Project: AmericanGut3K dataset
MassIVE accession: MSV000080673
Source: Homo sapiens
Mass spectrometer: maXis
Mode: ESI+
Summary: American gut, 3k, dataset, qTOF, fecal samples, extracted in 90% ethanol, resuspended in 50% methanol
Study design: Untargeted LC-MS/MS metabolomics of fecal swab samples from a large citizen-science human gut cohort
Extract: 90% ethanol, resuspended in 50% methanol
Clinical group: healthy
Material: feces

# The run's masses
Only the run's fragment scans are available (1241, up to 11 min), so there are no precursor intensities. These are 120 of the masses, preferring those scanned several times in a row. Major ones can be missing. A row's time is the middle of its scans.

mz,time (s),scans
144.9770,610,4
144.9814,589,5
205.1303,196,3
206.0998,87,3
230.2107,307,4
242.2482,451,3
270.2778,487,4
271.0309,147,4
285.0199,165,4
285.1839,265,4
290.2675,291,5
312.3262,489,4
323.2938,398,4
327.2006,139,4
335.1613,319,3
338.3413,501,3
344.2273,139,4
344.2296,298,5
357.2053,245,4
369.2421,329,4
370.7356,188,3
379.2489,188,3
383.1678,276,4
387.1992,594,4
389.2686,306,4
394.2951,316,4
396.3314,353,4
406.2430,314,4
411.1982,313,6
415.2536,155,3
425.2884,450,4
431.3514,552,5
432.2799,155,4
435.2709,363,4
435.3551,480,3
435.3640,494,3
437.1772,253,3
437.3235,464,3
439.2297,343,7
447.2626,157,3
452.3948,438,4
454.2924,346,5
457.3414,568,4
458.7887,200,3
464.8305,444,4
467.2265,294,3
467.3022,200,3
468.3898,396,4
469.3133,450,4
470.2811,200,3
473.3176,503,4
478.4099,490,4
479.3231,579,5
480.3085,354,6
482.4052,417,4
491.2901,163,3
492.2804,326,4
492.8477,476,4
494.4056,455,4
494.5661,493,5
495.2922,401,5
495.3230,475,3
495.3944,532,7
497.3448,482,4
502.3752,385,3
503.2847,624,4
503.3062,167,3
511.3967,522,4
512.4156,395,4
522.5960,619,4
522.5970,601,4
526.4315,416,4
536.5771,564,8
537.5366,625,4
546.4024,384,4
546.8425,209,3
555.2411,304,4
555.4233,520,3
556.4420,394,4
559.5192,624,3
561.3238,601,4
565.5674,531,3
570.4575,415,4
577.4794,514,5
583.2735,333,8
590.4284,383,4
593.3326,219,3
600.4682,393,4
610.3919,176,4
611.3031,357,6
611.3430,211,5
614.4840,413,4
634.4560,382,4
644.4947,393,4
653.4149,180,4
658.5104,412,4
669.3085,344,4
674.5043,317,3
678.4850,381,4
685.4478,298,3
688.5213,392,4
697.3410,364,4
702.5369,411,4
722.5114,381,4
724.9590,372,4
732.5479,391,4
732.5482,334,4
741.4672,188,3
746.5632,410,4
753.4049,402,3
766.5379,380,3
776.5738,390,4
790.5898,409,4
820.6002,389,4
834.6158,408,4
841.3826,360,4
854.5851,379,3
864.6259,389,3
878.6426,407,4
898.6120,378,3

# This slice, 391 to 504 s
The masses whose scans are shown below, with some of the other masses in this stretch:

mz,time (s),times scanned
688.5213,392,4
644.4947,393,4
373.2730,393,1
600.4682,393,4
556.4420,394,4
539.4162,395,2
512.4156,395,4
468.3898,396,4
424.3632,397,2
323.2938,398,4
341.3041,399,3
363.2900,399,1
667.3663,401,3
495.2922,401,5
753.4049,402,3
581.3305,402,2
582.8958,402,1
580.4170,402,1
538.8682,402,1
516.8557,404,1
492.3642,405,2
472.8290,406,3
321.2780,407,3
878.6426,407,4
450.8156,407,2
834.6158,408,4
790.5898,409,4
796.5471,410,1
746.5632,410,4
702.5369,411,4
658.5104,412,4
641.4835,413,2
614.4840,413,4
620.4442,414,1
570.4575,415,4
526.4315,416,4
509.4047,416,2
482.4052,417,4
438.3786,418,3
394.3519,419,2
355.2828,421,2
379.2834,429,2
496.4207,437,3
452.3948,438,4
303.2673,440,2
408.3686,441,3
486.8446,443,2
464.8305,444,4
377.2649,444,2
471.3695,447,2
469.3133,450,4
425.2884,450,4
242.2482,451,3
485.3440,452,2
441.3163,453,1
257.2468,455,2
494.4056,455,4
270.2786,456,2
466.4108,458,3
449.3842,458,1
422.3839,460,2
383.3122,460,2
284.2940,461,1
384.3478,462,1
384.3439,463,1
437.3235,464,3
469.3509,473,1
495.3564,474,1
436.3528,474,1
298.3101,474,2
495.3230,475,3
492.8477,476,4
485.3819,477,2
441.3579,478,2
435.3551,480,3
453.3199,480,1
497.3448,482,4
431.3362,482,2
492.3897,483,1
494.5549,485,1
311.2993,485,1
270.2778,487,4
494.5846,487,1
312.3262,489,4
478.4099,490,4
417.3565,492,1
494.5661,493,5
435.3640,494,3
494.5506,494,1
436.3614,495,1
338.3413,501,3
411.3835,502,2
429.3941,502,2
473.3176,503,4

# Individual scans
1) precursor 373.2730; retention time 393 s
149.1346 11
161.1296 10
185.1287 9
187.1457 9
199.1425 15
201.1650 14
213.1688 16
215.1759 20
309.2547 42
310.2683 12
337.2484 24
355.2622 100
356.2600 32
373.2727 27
The ion is C24H37O3+.

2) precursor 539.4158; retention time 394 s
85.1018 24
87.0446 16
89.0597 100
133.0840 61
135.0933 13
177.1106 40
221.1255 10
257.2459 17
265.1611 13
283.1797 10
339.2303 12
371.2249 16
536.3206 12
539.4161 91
Likely formula C28H58O9 ([M+H]+, ion C28H59O9+). A better scan would help confirm this. Estimated probability 0.84.
Candidates for C28H58O9 [M+H]+, with the chance of each: Octaethylene glycol monododecyl ether, CCCCCCCCCCCCOCCOCCOCCOCCOCCOCCOCCOCCO: 0.40 | CCCCCCOCCOCCOCCOCCOCCOCCOCCOCCOCCCCCC: 0.04 | CCCCCCCCCCCCC(O)COCCOCCOCCOCCOCCOCCOCCO: 0.04 | none of these: 0.52
Assigned peaks: 85.1018 = C6H13+ | 87.0446 = C4H7O2+ | 89.0597 = C4H9O2+ | 257.2459 = C16H33O2+ | 371.2249 = C16H35O9+ | 539.4161 = C28H59O9+ precursor

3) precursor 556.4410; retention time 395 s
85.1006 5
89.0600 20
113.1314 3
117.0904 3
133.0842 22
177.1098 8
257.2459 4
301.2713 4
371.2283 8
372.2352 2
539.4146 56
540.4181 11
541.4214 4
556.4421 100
Comes out with scan 2, and the two masses fit one molecule, C28H58O9, as [M+H]+ there and [M+NH4]+ here. Tentatively Octaethylene glycol monododecyl ether, CCCCCCCCCCCCOCCOCCOCCOCCOCCOCCOCCOCCO or a related isomer (C28H58O9, [M+NH4]+). Estimated probability 0.63. Likely class: Organooxygen compounds.
Assigned peaks: 85.1006 = C6H13+ | 89.0600 = C4H9O2+ | 113.1314 = C8H17+ | 117.0904 = C6H13O2+ | 257.2459 = C16H33O2+ | 301.2713 = C18H37O3+ | 371.2283 = C16H35O9+ | 539.4146 = C28H59O9+ | 556.4421 = C28H62NO9+ precursor

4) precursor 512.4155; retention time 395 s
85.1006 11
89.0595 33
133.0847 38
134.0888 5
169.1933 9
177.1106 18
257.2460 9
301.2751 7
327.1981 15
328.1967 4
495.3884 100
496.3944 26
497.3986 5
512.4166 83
Tentatively Dodecylheptaglycol, CCCCCCCCCCCCOCCOCCOCCOCCOCCOCCOCCO or a related isomer (C26H54O8, [M+NH4]+). Estimated probability 0.68.
Assigned peaks: 85.1006 = C6H13+ | 89.0595 = C4H9O2+ | 133.0847 = C6H13O3+ | 257.2460 = C16H33O2+ | 328.1967 = C13H30NO8+ | 495.3884 = C26H55O8+ | 512.4166 = C26H58NO8+ precursor

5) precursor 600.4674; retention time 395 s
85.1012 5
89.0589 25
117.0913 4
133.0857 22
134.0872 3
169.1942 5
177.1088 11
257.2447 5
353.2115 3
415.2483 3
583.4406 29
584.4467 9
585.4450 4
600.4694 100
Tentatively Polidocanol, CCCCCCCCCCCCOCCOCCOCCOCCOCCOCCOCCOCCOCCO or a related isomer (C30H62O10, [M+NH4]+). A better scan would help confirm this. Estimated probability 0.58.
Assigned peaks: 85.1012 = C6H13+ | 89.0589 = C4H9O2+ | 117.0913 = C6H13O2+ | 133.0857 = C6H13O3+ | 169.1942 = C12H25+ | 583.4406 = C30H63O10+ | 600.4694 = C30H66NO10+ precursor

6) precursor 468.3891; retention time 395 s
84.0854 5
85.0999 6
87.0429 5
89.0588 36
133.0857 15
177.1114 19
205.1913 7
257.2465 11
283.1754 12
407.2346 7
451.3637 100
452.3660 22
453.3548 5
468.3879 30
Tentatively Hexaethylene glycol monododecyl ether, CCCCCCCCCCCCOCCOCCOCCOCCOCCOCCO or a related isomer (C24H50O7, [M+NH4]+). Estimated probability 0.68. Likely class: Organooxygen compounds.
Assigned peaks: 87.0429 = C4H7O2+ | 257.2465 = C16H33O2+ | 283.1754 = C12H27O7+ | 451.3637 = C24H51O7+ | 468.3879 = C24H54NO7+ precursor

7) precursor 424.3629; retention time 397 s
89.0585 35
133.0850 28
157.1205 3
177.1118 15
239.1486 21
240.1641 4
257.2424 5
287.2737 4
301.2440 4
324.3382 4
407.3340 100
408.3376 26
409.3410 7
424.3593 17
[M+NH4]+ of C22H46O6; probably Laureth-5, CCCCCCCCCCCCOCCOCCOCCOCCOCCO or a near isomer. Estimated probability 0.77. Likely class: Organooxygen compounds.
Assigned peaks: 239.1486 = C10H23O6+ | 407.3340 = C22H47O6+ | 424.3593 = C22H50NO6+ precursor

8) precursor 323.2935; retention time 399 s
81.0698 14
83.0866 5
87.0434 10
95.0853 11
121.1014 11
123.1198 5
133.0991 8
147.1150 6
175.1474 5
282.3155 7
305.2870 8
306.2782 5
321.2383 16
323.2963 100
Fragments with one fitting formula: 121.1014 C9H13+, 95.0853 C7H11+, 87.0434 C4H7O2+, 81.0698 C6H9+.

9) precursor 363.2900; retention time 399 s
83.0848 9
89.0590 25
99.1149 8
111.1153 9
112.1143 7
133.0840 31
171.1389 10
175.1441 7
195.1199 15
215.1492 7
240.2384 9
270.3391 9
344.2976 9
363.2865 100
Fragments with one fitting formula: 89.0590 C4H9O2+, 83.0848 C6H11+.

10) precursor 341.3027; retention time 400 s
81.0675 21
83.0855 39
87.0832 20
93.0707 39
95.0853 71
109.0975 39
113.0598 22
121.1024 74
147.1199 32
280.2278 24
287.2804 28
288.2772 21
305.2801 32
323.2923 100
The ion is C21H41O3+. A better scan would help confirm this.

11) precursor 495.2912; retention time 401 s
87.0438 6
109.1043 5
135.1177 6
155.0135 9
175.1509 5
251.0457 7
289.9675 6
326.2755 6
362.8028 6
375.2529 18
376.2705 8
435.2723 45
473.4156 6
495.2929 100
The ion is C25H44NaO8+. A better scan would help confirm this.

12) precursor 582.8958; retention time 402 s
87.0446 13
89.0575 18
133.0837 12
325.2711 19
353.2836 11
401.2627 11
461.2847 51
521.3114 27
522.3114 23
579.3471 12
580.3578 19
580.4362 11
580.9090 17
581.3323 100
Fragments with one fitting formula: 87.0446 C4H7O2+.

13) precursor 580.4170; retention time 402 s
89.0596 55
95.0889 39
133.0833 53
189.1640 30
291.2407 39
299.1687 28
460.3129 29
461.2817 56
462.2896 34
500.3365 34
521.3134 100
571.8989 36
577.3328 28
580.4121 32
Fragments with one fitting formula: 89.0596 C4H9O2+.

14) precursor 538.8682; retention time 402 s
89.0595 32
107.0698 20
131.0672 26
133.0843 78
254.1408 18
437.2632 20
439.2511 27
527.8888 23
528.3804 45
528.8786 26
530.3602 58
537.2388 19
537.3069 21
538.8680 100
Fragments with one fitting formula: 107.0698 C4H11O3+, 89.0595 C4H9O2+.

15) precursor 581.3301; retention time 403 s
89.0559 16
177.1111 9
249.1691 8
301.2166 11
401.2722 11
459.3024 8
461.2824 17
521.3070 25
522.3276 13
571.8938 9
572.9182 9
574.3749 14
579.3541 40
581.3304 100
Ion formula probably C31H49O10+. A better scan would help confirm this.

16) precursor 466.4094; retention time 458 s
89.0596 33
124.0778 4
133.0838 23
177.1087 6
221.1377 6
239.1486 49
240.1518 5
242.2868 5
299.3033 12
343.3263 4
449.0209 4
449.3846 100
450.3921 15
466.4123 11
Ion formula probably C25H56NO6+. Another ion of the same compound would help confirm this. Estimated probability 0.81.
Assigned peaks: 239.1486 = C10H23O6+ | 449.3846 = C25H53O6+ | 466.4123 = C25H56NO6+ precursor

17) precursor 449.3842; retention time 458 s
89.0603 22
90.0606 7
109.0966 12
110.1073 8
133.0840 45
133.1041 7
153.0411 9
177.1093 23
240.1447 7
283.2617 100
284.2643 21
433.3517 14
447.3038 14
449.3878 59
Fragments with one fitting formula: 89.0603 C4H9O2+.

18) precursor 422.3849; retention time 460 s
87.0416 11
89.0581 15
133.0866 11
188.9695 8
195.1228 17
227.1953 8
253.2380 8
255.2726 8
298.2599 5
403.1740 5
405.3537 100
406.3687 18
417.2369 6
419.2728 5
The ion is C23H52NO5+. A better scan would help confirm this.

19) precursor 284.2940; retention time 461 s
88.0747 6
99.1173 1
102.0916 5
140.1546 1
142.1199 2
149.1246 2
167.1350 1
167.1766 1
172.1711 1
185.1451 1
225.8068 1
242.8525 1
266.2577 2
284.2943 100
Ion formula probably C18H38NO+.

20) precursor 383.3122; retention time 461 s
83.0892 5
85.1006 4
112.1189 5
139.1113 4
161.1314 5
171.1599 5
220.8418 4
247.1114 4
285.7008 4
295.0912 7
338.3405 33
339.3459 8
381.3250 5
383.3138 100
The ion is C21H44NaO4+. Another ion of the same compound would help confirm this.

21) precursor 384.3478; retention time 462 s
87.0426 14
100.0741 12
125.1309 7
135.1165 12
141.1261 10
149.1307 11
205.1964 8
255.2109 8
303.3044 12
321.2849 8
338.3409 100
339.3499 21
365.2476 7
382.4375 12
The ion is C23H46NO3+. A better scan would help confirm this. Estimated probability 0.91.
Assigned peaks: 135.1165 = C10H15+ | 141.1261 = C9H17O+ | 303.3044 = C22H39+ | 338.3409 = C22H44NO+

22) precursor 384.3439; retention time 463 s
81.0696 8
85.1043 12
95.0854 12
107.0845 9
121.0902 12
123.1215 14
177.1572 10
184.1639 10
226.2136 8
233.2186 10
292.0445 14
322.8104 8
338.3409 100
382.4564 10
Fragments with one fitting formula: 107.0845 C8H11+, 95.0854 C7H11+, 81.0696 C6H9+.

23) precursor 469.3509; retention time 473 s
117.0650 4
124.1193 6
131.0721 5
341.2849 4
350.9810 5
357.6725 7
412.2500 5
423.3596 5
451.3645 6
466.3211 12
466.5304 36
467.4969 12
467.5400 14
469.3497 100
Ion formula probably C27H49O6+. A better scan would help confirm this.

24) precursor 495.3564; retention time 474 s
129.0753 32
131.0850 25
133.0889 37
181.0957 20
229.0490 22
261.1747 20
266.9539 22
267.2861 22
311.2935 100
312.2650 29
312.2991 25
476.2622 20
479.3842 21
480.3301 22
Ion formula probably C24H52N2O6P+. A better scan would help confirm this. Estimated probability 0.80.
Assigned peaks: 131.0850 = C10H11+ | 181.0957 = C9H13N2O2+ | 311.2935 = C20H39O2+

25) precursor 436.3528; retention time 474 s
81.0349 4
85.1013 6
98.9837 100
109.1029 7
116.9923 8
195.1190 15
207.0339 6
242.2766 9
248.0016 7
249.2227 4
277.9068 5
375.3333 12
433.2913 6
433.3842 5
Ion formula probably C23H51NO4P+. A better scan would help confirm this. Estimated probability 0.79.
Assigned peaks: 85.1013 = C6H13+ | 98.9837 = H4O4P+

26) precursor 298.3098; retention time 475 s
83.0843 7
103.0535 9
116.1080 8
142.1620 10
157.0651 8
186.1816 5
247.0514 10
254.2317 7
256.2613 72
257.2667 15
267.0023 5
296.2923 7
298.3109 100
Tentatively N-ethylheptadecanamide, CCCCCCCCCCCCCCCCC(=O)NCC or a related isomer (C19H39NO, [M+H]+). Estimated probability 0.50. Likely class: Fatty Acyls. A better scan would help confirm this.
Assigned peaks: 256.2613 = C16H34NO+ | 298.3109 = C19H40NO+ precursor

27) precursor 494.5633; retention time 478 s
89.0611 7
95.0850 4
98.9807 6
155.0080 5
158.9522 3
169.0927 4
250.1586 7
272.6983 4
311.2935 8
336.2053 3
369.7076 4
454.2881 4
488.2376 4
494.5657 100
Ion formula probably C34H72N+. A better scan would help confirm this.

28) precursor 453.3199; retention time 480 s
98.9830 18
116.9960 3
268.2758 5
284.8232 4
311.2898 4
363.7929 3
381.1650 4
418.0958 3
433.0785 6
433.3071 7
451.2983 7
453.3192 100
Ion formula probably C24H46NaO6+. Another ion of the same compound would help confirm this.

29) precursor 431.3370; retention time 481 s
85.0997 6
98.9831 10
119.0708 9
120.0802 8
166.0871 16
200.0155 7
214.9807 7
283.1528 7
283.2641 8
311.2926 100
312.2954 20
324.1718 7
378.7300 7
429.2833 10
Ion formula probably C24H47O6+. Estimated probability 0.81.
Assigned peaks: 119.0708 = C5H11O3+ | 283.2641 = C18H35O2+ | 311.2926 = C20H39O2+

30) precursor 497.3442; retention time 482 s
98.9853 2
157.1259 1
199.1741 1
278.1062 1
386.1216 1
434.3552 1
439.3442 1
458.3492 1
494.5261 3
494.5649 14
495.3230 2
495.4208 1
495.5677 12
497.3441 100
Ion formula probably C28H49O7+. A better scan would help confirm this.

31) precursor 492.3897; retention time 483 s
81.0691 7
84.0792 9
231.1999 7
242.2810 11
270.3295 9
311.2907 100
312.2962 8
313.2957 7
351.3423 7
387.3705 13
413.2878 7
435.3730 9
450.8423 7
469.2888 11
Ion formula probably C26H54NO7+. Another ion of the same compound would help confirm this.

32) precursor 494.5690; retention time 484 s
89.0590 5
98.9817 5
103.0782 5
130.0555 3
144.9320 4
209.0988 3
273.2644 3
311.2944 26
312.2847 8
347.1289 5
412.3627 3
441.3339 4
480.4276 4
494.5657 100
Ion formula probably C34H72N+. A better scan would help confirm this.

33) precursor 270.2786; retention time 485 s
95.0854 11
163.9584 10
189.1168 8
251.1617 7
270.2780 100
The ion is C17H36NO+. A better scan would help confirm this.

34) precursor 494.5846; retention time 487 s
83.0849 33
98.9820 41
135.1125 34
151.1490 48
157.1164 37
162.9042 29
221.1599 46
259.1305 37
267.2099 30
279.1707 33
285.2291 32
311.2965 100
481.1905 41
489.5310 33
Fragments with one fitting formula: 135.1125 C5H15N2O2+, 83.0849 C6H11+.

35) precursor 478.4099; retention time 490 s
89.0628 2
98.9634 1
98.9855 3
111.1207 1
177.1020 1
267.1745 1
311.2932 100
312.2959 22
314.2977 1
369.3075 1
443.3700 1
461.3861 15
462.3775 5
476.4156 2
The ion is C26H56NO6+. Much of the strong signal is not assigned to this ion.

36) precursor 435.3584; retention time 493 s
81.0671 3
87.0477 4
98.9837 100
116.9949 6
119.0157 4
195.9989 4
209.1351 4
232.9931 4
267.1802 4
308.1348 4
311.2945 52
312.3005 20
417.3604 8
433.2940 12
Tentatively Tris(2-ethylhexyl)phosphate, CCCCC(CC)COP(=O)(OCC(CC)CCCC)OCC(CC)CCCC (C24H51O4P, [M+H]+). Estimated probability 0.62. Likely class: Organic phosphoric acids and derivatives. A better scan would help confirm this.
Candidates for C24H51O4P [M+H]+, with the chance of each: Tris(2-ethylhexyl)phosphate, CCCCC(CC)COP(=O)(OCC(CC)CCCC)OCC(CC)CCCC: 0.62 | dodecyl dihexyl phosphate, CCCCCCCCCCCCOP(=O)(OCCCCCC)OCCCCCC: 0.07 | trioctyl phosphate, CCCCCCCCOP(=O)(OCCCCCCCC)OCCCCCCCC: 0.05 | didodecyl hydrogen phosphate, CCCCCCCCCCCCOP(=O)(O)OCCCCCCCCCCCC: 0.03 | none of these: 0.23
Assigned peaks: 98.9837 = H4O4P+

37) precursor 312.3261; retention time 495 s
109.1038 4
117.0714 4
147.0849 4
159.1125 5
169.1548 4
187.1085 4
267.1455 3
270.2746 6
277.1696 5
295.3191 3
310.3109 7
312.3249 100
Ion formula probably C20H42NO+.

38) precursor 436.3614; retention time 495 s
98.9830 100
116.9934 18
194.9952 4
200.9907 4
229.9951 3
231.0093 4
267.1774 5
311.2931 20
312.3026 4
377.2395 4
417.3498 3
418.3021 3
Tentatively Tris(2-ethylhexyl)phosphate, CCCCC(CC)COP(=O)(OCC(CC)CCCC)OCC(CC)CCCC (C24H51O4P, [M+H]+). Estimated probability 0.56. Likely class: Organic phosphoric acids and derivatives. The selected precursor is its M+1 isotope peak.

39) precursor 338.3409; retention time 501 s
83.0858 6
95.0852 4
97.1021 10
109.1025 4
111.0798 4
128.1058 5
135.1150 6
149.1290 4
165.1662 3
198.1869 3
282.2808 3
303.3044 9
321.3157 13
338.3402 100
The ion is C22H44NO+. A better scan would help confirm this.

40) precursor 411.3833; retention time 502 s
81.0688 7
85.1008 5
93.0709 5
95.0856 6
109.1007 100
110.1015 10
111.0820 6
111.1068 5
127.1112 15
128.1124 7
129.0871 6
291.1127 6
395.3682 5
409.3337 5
Likely formula C26H50O3 ([M+H]+, ion C26H51O3+). A better scan would help confirm this. Estimated probability 0.76.
Candidates for C26H50O3 [M+H]+, with the chance of each: 4-(oxolan-2-yl)butan-2-yl octadecanoate, CCCCCCCCCCCCCCCCCC(=O)OC(C)CCC1CCCO1: 0.16 | none of these: 0.84
Assigned peaks: 81.0688 = C6H9+ | 85.1008 = C6H13+ | 95.0856 = C7H11+ | 109.1007 = C8H13+ | 127.1112 = C8H15O+

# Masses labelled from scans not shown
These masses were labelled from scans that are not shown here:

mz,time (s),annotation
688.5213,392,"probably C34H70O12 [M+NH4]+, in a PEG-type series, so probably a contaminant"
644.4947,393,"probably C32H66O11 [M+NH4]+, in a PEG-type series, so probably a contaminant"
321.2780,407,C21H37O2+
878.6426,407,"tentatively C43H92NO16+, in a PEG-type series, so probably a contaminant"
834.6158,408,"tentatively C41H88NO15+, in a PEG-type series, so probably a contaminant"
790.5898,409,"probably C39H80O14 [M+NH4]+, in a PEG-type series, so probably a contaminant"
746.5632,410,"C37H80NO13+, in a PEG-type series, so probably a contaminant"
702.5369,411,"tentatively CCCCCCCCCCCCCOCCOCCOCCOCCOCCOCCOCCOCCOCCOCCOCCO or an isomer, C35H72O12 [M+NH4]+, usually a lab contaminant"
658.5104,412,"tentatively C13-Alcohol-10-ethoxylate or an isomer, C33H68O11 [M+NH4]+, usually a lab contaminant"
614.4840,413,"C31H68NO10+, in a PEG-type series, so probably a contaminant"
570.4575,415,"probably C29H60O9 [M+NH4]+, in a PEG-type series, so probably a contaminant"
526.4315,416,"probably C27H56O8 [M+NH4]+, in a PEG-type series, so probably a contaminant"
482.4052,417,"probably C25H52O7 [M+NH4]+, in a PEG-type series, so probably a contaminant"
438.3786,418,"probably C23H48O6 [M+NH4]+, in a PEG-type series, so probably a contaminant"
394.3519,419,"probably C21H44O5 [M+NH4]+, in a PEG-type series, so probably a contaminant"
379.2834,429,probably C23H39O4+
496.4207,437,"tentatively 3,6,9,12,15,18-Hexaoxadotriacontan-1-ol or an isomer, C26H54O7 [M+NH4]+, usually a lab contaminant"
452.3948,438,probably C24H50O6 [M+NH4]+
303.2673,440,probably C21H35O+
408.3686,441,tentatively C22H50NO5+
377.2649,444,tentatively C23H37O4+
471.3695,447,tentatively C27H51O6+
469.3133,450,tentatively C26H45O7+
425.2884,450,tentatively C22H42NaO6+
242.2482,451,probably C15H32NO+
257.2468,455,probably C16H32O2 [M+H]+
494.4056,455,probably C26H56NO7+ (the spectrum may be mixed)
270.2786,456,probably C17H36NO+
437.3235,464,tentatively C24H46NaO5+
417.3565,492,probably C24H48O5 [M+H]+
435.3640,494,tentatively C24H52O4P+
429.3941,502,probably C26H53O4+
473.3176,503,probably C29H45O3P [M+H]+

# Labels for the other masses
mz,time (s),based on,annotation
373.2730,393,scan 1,probably C24H37O3+
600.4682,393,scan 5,"tentatively Polidocanol or an isomer, C30H62O10 [M+NH4]+, usually a lab contaminant"
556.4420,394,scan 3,"tentatively Octaethylene glycol monododecyl ether or an isomer, C28H58O9 [M+NH4]+, usually a lab contaminant"
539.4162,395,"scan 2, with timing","probably [M+H]+ of the molecule that gives 556.4420 (tentatively Octaethylene glycol monododecyl ether or an isomer), usually a lab contaminant"
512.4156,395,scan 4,"tentatively Dodecylheptaglycol or an isomer, C26H54O8 [M+NH4]+, usually a lab contaminant"
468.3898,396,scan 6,"tentatively Hexaethylene glycol monododecyl ether or an isomer, C24H50O7 [M+NH4]+, usually a lab contaminant"
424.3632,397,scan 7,"likely Laureth-5 or an isomer, C22H46O6 [M+NH4]+, usually a lab contaminant"
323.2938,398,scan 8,unassigned
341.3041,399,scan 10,probably C21H41O3+
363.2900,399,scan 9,unassigned
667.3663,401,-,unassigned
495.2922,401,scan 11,probably C25H44NaO8+
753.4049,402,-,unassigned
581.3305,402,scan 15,tentatively C31H49O10+
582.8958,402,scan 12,unassigned
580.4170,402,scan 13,unassigned
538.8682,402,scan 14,unassigned
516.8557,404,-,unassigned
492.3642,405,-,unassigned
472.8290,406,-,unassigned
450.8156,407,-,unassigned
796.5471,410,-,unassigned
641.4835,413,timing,"probably [M+H]+ of the molecule that gives 658.5104 (tentatively C13-Alcohol-10-ethoxylate or an isomer), usually a lab contaminant"
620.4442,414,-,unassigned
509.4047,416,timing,"probably [M+H]+ of the molecule that gives 526.4315 (C27H56O8), in a PEG-type series, so probably a contaminant"
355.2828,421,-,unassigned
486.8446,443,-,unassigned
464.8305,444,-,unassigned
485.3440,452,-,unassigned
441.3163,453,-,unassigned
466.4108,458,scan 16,tentatively C25H56NO6+
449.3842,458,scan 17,unassigned
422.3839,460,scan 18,probably C23H52NO5+
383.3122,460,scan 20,probably C21H44NaO4+
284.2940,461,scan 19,tentatively C18H38NO+
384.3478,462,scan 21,probably C23H46NO3+
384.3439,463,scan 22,unassigned
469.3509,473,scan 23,tentatively C27H49O6+
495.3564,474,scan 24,tentatively C24H52N2O6P+
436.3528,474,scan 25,tentatively C23H51NO4P+
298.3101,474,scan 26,"tentatively N-ethylheptadecanamide or an isomer, C19H39NO [M+H]+, usually a lab contaminant"
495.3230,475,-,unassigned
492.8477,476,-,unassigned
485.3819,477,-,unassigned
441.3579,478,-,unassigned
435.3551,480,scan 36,"tentatively Tris(2-ethylhexyl)phosphate, C24H51O4P [M+H]+, usually a lab contaminant"
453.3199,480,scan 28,tentatively C24H46NaO6+
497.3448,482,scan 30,tentatively C28H49O7+
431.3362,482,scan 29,tentatively C24H47O6+
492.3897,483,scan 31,tentatively C26H54NO7+
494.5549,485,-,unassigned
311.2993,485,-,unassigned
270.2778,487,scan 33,probably C17H36NO+
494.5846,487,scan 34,unassigned
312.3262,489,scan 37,tentatively C20H42NO+
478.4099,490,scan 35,probably C26H56NO6+ (the spectrum may be mixed)
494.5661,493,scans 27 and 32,tentatively C34H72N+
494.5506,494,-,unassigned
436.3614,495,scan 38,perhaps an isotope peak of C24H52O4P+
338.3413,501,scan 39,probably C22H44NO+
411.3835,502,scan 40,probably C26H50O3 [M+H]+

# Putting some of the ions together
- At 394 s, 2 masses probably come from one molecule, tentatively Octaethylene glycol monododecyl ether or an isomer (C28H58O9), usually a lab contaminant: 556.4420 [M+NH4]+ and 539.4162 [M+H]+.
- At 412 s, 2 masses probably come from one molecule, tentatively C13-Alcohol-10-ethoxylate or an isomer (C33H68O11), usually a lab contaminant: 658.5104 [M+NH4]+ and 641.4835 [M+H]+.
- At 416 s, 2 masses probably come from one molecule, C27H56O8, in a PEG-type series, so probably a contaminant: 526.4315 [M+NH4]+ and 509.4047 [M+H]+.